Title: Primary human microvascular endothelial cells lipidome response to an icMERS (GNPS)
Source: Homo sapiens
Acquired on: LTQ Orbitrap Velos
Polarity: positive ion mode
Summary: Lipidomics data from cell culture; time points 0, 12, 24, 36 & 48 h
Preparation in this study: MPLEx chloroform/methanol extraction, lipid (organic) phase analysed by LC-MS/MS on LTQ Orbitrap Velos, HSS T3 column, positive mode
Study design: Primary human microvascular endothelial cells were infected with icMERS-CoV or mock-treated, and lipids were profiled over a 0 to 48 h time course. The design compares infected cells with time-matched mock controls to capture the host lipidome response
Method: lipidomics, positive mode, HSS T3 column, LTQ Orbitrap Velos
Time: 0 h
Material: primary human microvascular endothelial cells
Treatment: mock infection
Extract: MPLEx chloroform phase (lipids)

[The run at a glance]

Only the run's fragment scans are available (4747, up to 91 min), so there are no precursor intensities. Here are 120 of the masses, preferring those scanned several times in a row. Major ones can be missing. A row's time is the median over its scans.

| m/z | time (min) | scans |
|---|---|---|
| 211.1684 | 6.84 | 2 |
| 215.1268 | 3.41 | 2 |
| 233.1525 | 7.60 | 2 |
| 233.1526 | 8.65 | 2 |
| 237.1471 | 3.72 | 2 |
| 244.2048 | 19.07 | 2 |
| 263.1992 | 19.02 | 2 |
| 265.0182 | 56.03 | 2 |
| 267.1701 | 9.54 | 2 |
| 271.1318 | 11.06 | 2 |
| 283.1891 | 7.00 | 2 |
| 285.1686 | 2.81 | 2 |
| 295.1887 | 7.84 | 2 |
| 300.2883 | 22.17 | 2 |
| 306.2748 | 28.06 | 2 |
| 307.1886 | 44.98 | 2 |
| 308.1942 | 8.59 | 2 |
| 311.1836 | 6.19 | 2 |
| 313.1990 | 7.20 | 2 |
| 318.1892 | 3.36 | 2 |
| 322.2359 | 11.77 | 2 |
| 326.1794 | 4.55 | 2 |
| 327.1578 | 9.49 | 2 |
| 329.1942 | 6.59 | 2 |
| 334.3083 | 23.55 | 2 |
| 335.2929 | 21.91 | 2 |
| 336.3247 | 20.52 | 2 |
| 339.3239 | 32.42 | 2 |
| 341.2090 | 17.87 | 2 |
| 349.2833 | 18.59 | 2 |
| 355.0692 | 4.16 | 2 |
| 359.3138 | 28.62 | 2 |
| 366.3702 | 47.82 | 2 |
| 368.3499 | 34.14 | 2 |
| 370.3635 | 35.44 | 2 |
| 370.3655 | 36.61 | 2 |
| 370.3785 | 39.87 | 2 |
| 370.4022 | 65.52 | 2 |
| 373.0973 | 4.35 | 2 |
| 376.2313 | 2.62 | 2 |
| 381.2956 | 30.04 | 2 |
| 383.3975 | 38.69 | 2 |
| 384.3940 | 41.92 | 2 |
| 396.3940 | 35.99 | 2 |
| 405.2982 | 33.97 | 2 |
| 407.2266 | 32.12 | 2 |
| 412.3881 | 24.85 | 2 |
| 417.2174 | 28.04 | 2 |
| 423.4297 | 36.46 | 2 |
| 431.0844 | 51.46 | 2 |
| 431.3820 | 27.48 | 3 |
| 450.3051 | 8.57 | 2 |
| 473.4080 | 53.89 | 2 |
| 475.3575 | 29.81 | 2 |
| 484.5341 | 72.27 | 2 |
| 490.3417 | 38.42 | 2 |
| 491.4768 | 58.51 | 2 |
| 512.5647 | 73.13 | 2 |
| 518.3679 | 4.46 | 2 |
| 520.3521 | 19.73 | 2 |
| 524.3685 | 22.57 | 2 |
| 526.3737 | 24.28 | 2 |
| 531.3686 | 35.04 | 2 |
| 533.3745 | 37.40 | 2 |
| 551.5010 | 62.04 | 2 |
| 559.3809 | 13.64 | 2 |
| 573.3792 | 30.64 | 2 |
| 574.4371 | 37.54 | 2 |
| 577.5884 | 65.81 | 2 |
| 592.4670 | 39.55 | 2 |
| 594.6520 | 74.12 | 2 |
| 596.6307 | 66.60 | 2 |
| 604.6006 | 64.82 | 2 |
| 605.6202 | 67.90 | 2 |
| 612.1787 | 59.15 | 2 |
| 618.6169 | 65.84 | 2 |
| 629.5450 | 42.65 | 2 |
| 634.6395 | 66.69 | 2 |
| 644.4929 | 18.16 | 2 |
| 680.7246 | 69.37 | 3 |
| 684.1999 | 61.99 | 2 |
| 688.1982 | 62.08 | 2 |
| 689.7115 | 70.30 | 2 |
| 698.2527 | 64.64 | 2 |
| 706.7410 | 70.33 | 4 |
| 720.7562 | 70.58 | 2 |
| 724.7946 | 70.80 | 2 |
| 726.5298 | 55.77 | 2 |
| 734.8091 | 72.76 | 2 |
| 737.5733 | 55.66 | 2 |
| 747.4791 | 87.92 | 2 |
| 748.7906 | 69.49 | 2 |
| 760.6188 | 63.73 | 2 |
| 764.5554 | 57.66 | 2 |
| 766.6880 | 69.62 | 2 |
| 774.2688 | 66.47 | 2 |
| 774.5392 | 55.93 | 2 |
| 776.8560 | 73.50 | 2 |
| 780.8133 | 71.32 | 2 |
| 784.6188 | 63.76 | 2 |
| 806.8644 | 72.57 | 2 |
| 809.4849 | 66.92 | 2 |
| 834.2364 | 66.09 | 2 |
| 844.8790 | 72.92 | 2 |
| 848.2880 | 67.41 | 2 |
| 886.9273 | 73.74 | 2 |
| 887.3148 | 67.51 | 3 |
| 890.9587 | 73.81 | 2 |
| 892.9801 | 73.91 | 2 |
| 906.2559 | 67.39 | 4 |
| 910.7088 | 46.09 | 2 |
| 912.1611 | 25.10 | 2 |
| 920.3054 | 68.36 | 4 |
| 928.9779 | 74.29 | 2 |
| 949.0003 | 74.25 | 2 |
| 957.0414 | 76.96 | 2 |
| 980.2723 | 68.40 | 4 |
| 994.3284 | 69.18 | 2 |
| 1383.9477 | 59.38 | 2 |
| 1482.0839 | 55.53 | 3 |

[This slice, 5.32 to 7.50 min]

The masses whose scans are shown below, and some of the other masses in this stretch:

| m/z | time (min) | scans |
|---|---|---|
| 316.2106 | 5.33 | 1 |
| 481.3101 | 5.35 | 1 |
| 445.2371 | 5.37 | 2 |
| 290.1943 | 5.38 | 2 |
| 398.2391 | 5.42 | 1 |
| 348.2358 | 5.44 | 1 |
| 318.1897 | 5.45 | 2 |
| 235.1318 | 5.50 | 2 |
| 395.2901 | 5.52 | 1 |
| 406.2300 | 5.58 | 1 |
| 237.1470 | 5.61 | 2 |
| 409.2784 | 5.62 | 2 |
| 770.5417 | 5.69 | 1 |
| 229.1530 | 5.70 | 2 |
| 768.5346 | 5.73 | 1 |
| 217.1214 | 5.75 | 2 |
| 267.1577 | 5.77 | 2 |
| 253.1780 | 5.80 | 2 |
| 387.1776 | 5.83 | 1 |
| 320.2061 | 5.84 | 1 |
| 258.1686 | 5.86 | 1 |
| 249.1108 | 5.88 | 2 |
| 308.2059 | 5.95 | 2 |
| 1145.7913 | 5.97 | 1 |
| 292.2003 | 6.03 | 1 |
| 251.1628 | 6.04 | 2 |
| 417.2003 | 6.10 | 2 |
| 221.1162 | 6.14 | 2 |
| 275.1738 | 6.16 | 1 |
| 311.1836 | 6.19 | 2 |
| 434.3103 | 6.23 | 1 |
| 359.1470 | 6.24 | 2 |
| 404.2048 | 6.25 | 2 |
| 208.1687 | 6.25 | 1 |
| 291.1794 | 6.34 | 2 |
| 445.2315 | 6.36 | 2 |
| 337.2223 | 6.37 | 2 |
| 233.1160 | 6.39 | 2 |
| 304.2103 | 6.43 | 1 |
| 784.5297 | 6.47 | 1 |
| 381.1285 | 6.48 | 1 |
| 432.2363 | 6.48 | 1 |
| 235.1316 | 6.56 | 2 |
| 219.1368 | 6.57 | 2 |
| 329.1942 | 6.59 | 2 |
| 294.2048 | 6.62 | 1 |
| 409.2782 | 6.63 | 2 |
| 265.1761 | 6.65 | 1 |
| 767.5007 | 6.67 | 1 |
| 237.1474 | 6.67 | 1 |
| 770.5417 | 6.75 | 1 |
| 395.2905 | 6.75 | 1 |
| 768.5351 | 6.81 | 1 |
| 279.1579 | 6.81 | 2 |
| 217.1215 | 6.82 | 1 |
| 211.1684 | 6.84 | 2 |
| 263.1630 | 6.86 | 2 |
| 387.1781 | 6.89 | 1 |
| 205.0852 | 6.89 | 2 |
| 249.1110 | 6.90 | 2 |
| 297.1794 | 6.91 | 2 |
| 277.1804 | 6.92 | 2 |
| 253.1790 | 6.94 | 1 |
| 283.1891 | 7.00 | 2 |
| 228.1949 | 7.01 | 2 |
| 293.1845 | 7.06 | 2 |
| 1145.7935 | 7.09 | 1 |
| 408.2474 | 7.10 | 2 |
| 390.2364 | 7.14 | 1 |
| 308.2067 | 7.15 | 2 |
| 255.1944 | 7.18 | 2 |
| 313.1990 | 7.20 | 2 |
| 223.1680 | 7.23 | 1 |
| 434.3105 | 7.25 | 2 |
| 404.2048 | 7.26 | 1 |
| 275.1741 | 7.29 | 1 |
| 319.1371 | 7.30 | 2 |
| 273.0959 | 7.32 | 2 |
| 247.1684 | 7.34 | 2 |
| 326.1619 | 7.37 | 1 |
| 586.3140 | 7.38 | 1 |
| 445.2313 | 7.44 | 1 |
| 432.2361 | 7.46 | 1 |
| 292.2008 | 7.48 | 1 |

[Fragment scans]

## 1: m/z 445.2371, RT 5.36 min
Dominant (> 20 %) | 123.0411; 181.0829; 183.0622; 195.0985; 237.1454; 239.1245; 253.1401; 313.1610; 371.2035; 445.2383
Tentative composition C20H38NaO9+.

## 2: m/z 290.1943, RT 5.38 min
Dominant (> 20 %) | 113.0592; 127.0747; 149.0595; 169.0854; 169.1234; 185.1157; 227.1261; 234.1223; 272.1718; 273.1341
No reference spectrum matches. Ranked ion formulas (unconfirmed): C14H28NO5+ 0.47. Small ions: 113.0592 C6H9O2+.

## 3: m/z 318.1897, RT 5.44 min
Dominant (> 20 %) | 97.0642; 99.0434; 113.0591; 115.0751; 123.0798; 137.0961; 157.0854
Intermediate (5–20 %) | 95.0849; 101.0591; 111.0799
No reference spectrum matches. Ranked ion formulas (unconfirmed): C15H28NO6+ 0.84. Small ions: 157.0854 C8H13O3+, 137.0961 C9H13O+, 115.0751 C6H11O2+, 95.0849 C7H11+.

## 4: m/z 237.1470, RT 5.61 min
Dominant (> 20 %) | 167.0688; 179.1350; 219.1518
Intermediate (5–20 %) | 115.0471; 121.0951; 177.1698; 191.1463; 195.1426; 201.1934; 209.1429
Ion formula C14H21O3+; adduct and structure open. This scan alone may not settle the call. Much of the strong signal is not assigned to this ion.

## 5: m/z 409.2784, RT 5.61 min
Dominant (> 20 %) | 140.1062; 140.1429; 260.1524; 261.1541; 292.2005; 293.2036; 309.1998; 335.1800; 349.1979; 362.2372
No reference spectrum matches. No confident formula. Small ions: 140.1429 C9H18N+.

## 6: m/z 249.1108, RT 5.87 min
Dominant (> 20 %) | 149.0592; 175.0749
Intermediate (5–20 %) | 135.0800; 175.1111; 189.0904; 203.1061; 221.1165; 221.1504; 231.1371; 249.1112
Ion formula C14H17O4+; adduct and structure open.

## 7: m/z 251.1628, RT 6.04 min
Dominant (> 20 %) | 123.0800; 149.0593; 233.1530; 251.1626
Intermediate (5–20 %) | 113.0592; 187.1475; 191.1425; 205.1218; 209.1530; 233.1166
Ion formula C15H23O3+; adduct and structure open.

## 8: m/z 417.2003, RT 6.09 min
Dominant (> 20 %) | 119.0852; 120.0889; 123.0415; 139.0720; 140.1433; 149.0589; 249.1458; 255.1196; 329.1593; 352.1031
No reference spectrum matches. No confident formula. Small ions: 140.1433 C9H18N+, 119.0852 C9H11+.

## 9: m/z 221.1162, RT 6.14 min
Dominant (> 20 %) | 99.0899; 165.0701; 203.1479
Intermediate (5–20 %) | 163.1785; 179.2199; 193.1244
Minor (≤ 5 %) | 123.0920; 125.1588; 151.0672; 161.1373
Ion formula C13H17O3+; adduct and structure open. This scan alone may not settle the call. Much of the strong signal is not assigned to this ion.

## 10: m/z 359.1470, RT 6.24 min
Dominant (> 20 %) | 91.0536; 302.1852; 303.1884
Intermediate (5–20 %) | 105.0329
Ion formula C20H23O6+; adduct and structure open. This scan alone may not settle the call.

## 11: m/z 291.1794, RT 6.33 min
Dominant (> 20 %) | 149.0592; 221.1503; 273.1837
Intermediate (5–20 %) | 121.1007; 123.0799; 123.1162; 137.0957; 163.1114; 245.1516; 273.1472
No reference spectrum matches. No confident formula. Small ions: 137.0957 C9H13O+, 123.1162 C9H15+.

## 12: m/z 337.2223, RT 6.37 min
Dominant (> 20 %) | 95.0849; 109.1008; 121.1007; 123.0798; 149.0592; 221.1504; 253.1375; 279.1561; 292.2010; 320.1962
Ion C17H29N4O3+; neutral C17H28N4O3, RDBE 6; structure open.

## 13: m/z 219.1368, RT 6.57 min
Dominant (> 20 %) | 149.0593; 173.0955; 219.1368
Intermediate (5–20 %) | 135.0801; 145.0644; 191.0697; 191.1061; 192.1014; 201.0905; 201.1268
Ion C14H19O2+, likely [M+H]+ of C14H18O2; structure open.

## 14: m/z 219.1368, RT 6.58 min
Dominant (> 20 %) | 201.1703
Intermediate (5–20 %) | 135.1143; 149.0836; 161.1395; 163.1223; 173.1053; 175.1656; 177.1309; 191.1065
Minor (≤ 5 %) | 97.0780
Ion formula C14H19O2+; adduct and structure open. This scan alone may not settle the call. Much of the strong signal is not assigned to this ion.

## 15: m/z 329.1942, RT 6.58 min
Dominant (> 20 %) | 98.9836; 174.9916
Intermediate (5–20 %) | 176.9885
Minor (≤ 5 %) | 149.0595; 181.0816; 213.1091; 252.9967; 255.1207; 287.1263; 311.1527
Tentative composition C17H29O6+. This ion alone may not settle the call. Much of the strong signal is not assigned to this ion.

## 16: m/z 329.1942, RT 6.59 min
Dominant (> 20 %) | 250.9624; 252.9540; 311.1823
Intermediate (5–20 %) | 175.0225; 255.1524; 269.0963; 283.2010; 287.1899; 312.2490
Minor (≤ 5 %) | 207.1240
Tentative composition C17H29O6+. This ion alone may not settle the call. Much of the strong signal is not assigned to this ion.

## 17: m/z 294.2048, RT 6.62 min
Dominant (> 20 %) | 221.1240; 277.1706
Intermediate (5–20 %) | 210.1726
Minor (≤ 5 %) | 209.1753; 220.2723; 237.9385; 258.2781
Tentative composition C17H28NO3+. This scan alone may not settle the call. Much of the strong signal is not assigned to this ion.

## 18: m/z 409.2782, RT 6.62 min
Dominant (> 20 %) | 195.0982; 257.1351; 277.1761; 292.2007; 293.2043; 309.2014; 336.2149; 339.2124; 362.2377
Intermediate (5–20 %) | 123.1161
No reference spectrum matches. No confident formula. Small ions: 123.1161 C9H15+.

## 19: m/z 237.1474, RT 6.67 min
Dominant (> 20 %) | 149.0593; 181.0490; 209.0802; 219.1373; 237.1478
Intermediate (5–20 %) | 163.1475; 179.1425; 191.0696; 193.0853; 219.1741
Ion C14H21O3+, likely [M+H]+ of C14H20O3; structure open.

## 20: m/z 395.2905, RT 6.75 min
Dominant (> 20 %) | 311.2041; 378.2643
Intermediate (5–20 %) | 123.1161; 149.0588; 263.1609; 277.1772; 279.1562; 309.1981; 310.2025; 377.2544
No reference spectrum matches. Ranked ion formulas (unconfirmed): C22H39N2O4+ 0.58. If right, neutral C22H38N2O4, [M+H]+. Losses from the precursor: NH3 to 378.2643. Small ions: 123.1161 C9H15+.

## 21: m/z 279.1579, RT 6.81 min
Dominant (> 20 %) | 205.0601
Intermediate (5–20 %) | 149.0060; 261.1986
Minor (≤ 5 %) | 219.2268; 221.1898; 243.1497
Ion formula C16H23O4+; adduct and structure open. This scan alone may not settle the call. Much of the strong signal is not assigned to this ion.

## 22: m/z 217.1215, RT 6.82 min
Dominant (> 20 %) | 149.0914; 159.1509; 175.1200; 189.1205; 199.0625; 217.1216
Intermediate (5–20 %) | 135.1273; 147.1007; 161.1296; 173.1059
Ion formula C14H17O2+; adduct and structure open. This scan alone may not settle the call. Much of the strong signal is not assigned to this ion.

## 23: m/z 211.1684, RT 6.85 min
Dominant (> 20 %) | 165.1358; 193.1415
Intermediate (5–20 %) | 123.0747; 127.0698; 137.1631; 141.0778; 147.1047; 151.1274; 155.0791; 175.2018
Ion formula C13H23O2+; adduct and structure open. This scan alone may not settle the call. Much of the strong signal is not assigned to this ion.

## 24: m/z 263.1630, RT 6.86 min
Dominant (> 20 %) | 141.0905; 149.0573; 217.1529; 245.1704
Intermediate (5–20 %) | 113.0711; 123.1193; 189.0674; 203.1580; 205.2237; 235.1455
Ion formula C16H23O3+; adduct and structure open. This scan alone may not settle the call. Much of the strong signal is not assigned to this ion.

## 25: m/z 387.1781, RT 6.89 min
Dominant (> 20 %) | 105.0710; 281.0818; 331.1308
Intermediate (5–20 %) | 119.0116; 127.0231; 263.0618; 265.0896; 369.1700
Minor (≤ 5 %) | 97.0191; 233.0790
Tentative composition C22H27O6+. This scan alone may not settle the call.

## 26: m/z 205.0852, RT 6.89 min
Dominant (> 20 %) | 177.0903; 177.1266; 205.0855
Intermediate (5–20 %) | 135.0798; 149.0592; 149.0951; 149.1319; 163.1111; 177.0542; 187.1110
Tentative composition C12H13O3+.

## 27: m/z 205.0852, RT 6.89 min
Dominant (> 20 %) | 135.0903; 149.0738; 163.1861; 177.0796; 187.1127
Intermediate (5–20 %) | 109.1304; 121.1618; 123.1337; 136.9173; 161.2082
Tentative composition C12H13O3+. This scan alone may not settle the call. Much of the strong signal is not assigned to this ion.

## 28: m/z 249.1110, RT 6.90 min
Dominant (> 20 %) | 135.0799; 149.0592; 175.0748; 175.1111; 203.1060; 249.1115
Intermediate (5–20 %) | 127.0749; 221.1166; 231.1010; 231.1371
Ion formula C14H17O4+; adduct and structure open.

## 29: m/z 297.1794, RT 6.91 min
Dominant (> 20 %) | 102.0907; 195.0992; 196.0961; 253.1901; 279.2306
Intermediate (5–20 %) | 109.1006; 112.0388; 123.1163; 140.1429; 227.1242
Ion C15H25N2O4+, likely [M+H]+ of C15H24N2O4; structure open. This scan alone may not settle the call.

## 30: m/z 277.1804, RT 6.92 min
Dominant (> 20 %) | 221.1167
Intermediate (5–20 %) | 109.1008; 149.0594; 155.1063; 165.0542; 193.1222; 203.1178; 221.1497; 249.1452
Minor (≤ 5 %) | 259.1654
Ion C17H25O3+, likely [M+H]+ of C17H24O3; structure open.

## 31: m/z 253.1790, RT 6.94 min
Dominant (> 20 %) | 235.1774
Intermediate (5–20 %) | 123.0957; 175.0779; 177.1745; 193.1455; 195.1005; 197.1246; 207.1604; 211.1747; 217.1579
Ion formula C15H25O3+; adduct and structure open. This scan alone may not settle the call. Much of the strong signal is not assigned to this ion.

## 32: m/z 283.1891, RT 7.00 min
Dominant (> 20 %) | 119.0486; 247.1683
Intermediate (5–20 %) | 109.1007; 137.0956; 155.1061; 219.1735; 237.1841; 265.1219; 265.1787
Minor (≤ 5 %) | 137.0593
Ion C16H27O4+, likely [M+H]+ of C16H26O4; structure open.

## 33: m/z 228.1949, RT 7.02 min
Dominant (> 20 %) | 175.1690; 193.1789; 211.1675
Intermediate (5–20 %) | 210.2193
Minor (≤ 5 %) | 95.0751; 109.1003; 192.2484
Ion formula C13H26NO2+; adduct and structure open. This scan alone may not settle the call.

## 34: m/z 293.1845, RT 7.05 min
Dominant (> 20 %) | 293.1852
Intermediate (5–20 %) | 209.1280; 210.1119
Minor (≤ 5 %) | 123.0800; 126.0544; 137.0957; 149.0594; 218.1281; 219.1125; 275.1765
Ion C16H25N2O3+, likely [M+H]+ of C16H24N2O3; structure open.

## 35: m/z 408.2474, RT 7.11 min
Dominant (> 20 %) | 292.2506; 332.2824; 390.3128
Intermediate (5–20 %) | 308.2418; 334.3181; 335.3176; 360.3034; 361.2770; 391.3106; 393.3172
Tentative composition C21H34N3O5+. This ion alone may not settle the call.

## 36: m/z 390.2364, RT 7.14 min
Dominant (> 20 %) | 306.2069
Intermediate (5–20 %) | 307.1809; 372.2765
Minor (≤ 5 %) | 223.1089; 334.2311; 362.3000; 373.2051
Ion formula C21H32N3O4+; adduct and structure open. This scan alone may not settle the call.

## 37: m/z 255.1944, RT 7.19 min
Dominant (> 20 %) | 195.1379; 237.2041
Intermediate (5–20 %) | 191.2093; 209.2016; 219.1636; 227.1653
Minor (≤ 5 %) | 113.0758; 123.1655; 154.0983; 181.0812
Ion formula C15H27O3+; adduct and structure open. This scan alone may not settle the call. Much of the strong signal is not assigned to this ion.

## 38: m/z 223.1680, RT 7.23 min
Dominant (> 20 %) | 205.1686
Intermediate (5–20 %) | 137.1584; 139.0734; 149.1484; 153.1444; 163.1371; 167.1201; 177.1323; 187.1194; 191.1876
Ion formula C14H23O2+; adduct and structure open. This scan alone may not settle the call. Much of the strong signal is not assigned to this ion.

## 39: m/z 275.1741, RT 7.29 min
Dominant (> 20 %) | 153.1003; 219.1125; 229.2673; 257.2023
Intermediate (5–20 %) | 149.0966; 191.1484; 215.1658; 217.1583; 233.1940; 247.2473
Ion C16H23N2O2+, likely [M+H]+ of C16H22N2O2; structure open.

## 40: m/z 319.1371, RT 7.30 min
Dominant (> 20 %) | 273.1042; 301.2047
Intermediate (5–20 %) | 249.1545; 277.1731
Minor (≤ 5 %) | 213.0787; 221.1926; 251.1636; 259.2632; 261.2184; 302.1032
Appears at about the same time as scan 39, and the two masses fit one molecule, C16H22N2O2, as [M+H]+ there and [M+2Na-H]+ here. Going by this scan only: Tentative composition C14H23O8+. This scan alone may not settle the call. Much of the strong signal is not assigned to this ion.

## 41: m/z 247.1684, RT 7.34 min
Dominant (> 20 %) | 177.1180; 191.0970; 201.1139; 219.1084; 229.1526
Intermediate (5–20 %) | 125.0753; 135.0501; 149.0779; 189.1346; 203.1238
Ion formula C16H23O2+; adduct and structure open. This scan alone may not settle the call. Much of the strong signal is not assigned to this ion.

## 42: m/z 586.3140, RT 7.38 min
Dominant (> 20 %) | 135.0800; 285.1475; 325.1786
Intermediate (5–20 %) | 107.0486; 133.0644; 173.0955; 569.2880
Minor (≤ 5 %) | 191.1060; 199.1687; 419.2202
Tentatively CC(C)(c1ccc(O)cc1)c1ccc(OCC(O)COc2ccc(C(C)(C)c3ccc(OCC4CO4)cc3)cc2)cc1 or a related isomer (C36H40O6, [M+NH4]+). Likely class: Benzene and substituted derivatives.
Structure candidates for C36H40O6 [M+NH4]+, most likely first: CC(C)(c1ccc(O)cc1)c1ccc(OCC(O)COc2ccc(C(C)(C)c3ccc(OCC4CO4)cc3)cc2)cc1: 39% | CC1(C)c2ccc(cc2)OCC(O)COc2ccc(cc2)C(C)(C)c2ccc(cc2)OCC(O)COc2ccc1cc2: 32% | none of these: 29%

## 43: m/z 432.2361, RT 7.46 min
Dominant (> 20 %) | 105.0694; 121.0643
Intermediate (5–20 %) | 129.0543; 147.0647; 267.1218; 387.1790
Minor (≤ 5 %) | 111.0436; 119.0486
Tentative composition C24H34NO6+.

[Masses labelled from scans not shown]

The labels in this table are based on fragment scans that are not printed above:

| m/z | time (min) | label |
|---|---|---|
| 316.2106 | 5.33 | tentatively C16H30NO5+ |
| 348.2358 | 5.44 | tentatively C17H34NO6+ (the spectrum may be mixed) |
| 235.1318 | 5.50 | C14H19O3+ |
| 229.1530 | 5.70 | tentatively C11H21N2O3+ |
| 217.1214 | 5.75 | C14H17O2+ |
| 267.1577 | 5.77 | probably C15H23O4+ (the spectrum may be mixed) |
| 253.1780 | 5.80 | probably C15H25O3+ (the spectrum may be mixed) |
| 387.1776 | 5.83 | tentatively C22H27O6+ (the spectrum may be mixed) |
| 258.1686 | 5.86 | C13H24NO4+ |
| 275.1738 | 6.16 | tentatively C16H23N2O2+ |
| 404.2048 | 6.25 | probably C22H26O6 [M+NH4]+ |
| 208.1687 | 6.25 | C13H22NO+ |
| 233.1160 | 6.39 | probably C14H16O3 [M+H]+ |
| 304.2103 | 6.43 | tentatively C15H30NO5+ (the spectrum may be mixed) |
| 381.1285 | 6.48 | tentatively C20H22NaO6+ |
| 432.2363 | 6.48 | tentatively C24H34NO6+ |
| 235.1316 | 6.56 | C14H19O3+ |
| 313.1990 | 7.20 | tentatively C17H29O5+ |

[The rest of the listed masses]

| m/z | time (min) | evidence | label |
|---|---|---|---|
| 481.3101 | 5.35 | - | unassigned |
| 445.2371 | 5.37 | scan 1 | tentatively C20H38NaO9+ |
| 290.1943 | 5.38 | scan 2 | unassigned |
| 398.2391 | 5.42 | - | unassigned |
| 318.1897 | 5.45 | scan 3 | unassigned |
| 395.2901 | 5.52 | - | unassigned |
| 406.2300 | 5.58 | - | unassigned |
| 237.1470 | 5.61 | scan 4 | probably C14H21O3+ (the spectrum may be mixed) |
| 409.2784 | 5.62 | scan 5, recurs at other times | unassigned (perhaps background, or a peak's tail) |
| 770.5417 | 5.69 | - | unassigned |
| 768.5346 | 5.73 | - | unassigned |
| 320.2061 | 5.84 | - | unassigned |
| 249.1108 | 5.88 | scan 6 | C14H17O4+ |
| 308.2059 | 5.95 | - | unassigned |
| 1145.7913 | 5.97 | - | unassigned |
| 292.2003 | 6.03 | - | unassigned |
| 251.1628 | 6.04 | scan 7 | C15H23O3+ |
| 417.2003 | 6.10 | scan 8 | unassigned |
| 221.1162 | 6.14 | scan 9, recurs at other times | probably C13H17O3+ (the spectrum may be mixed) (perhaps background, or a peak's tail) |
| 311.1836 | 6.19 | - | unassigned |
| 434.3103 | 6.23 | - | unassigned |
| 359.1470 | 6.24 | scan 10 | probably C20H23O6+ |
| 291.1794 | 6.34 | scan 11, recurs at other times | unassigned (perhaps background, or a peak's tail) |
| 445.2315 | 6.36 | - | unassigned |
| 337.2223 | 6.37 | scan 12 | C17H29N4O3+ |
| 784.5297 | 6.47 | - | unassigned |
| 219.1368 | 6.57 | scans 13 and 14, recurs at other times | probably C14H18O2 [M+H]+ (perhaps background, or a peak's tail) |
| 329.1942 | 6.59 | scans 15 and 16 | tentatively C17H29O6+ (the spectrum may be mixed) |
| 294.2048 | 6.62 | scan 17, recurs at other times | tentatively C17H28NO3+ (the spectrum may be mixed) (perhaps background, or a peak's tail) |
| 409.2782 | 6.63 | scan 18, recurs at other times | unassigned (perhaps background, or a peak's tail) |
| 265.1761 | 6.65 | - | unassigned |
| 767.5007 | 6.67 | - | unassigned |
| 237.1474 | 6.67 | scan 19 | probably C14H20O3 [M+H]+ |
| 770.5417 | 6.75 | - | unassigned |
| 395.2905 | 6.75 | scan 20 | unassigned |
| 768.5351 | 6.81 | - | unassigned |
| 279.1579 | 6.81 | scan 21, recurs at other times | probably C16H23O4+ (the spectrum may be mixed) (perhaps background, or a peak's tail) |
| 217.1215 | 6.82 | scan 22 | probably C14H17O2+ (the spectrum may be mixed) |
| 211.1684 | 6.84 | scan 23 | probably C13H23O2+ (the spectrum may be mixed) |
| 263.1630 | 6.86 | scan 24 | probably C16H23O3+ (the spectrum may be mixed) |
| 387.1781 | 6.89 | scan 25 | tentatively C22H27O6+ |
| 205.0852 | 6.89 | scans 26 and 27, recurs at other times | tentatively C12H13O3+ (perhaps background, or a peak's tail) |
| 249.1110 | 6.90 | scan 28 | C14H17O4+ |
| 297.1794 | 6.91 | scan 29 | probably C15H24N2O4 [M+H]+ |
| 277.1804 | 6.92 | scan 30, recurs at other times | probably C17H24O3 [M+H]+ (perhaps background, or a peak's tail) |
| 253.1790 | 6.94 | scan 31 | probably C15H25O3+ (the spectrum may be mixed) |
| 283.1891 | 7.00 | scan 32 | probably C16H26O4 [M+H]+ |
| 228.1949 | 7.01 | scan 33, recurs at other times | probably C13H26NO2+ (perhaps background, or a peak's tail) |
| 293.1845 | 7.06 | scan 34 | probably C16H24N2O3 [M+H]+ |
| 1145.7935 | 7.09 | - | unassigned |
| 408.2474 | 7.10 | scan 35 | tentatively C21H34N3O5+ |
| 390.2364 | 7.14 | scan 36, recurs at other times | probably C21H32N3O4+ (perhaps background, or a peak's tail) |
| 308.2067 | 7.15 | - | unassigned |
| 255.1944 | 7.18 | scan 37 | probably C15H27O3+ (the spectrum may be mixed) |
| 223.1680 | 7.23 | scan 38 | probably C14H23O2+ (the spectrum may be mixed) |
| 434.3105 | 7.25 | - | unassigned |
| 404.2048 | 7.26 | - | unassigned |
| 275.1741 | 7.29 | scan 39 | probably C16H22N2O2 [M+H]+ |
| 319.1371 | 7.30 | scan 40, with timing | tentatively C14H23O8+ (the spectrum may be mixed), though it may just be [M+2Na-H]+ of the molecule that gives 275.1741 (C16H22N2O2) |
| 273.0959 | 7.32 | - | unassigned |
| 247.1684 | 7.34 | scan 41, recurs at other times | probably C16H23O2+ (the spectrum may be mixed) (perhaps background, or a peak's tail) |
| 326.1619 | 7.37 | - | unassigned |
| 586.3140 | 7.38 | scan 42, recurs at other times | tentatively CC(C)(c1ccc(O)cc1)c1ccc(OCC(O)COc2ccc(C(C)(C)c3ccc(OCC4CO4)cc3)cc2)cc1 or an isomer, C36H40O6 [M+NH4]+, usually a lab contaminant (perhaps background, or a peak's tail) |
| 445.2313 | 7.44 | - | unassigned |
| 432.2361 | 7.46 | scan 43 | tentatively C24H34NO6+ |
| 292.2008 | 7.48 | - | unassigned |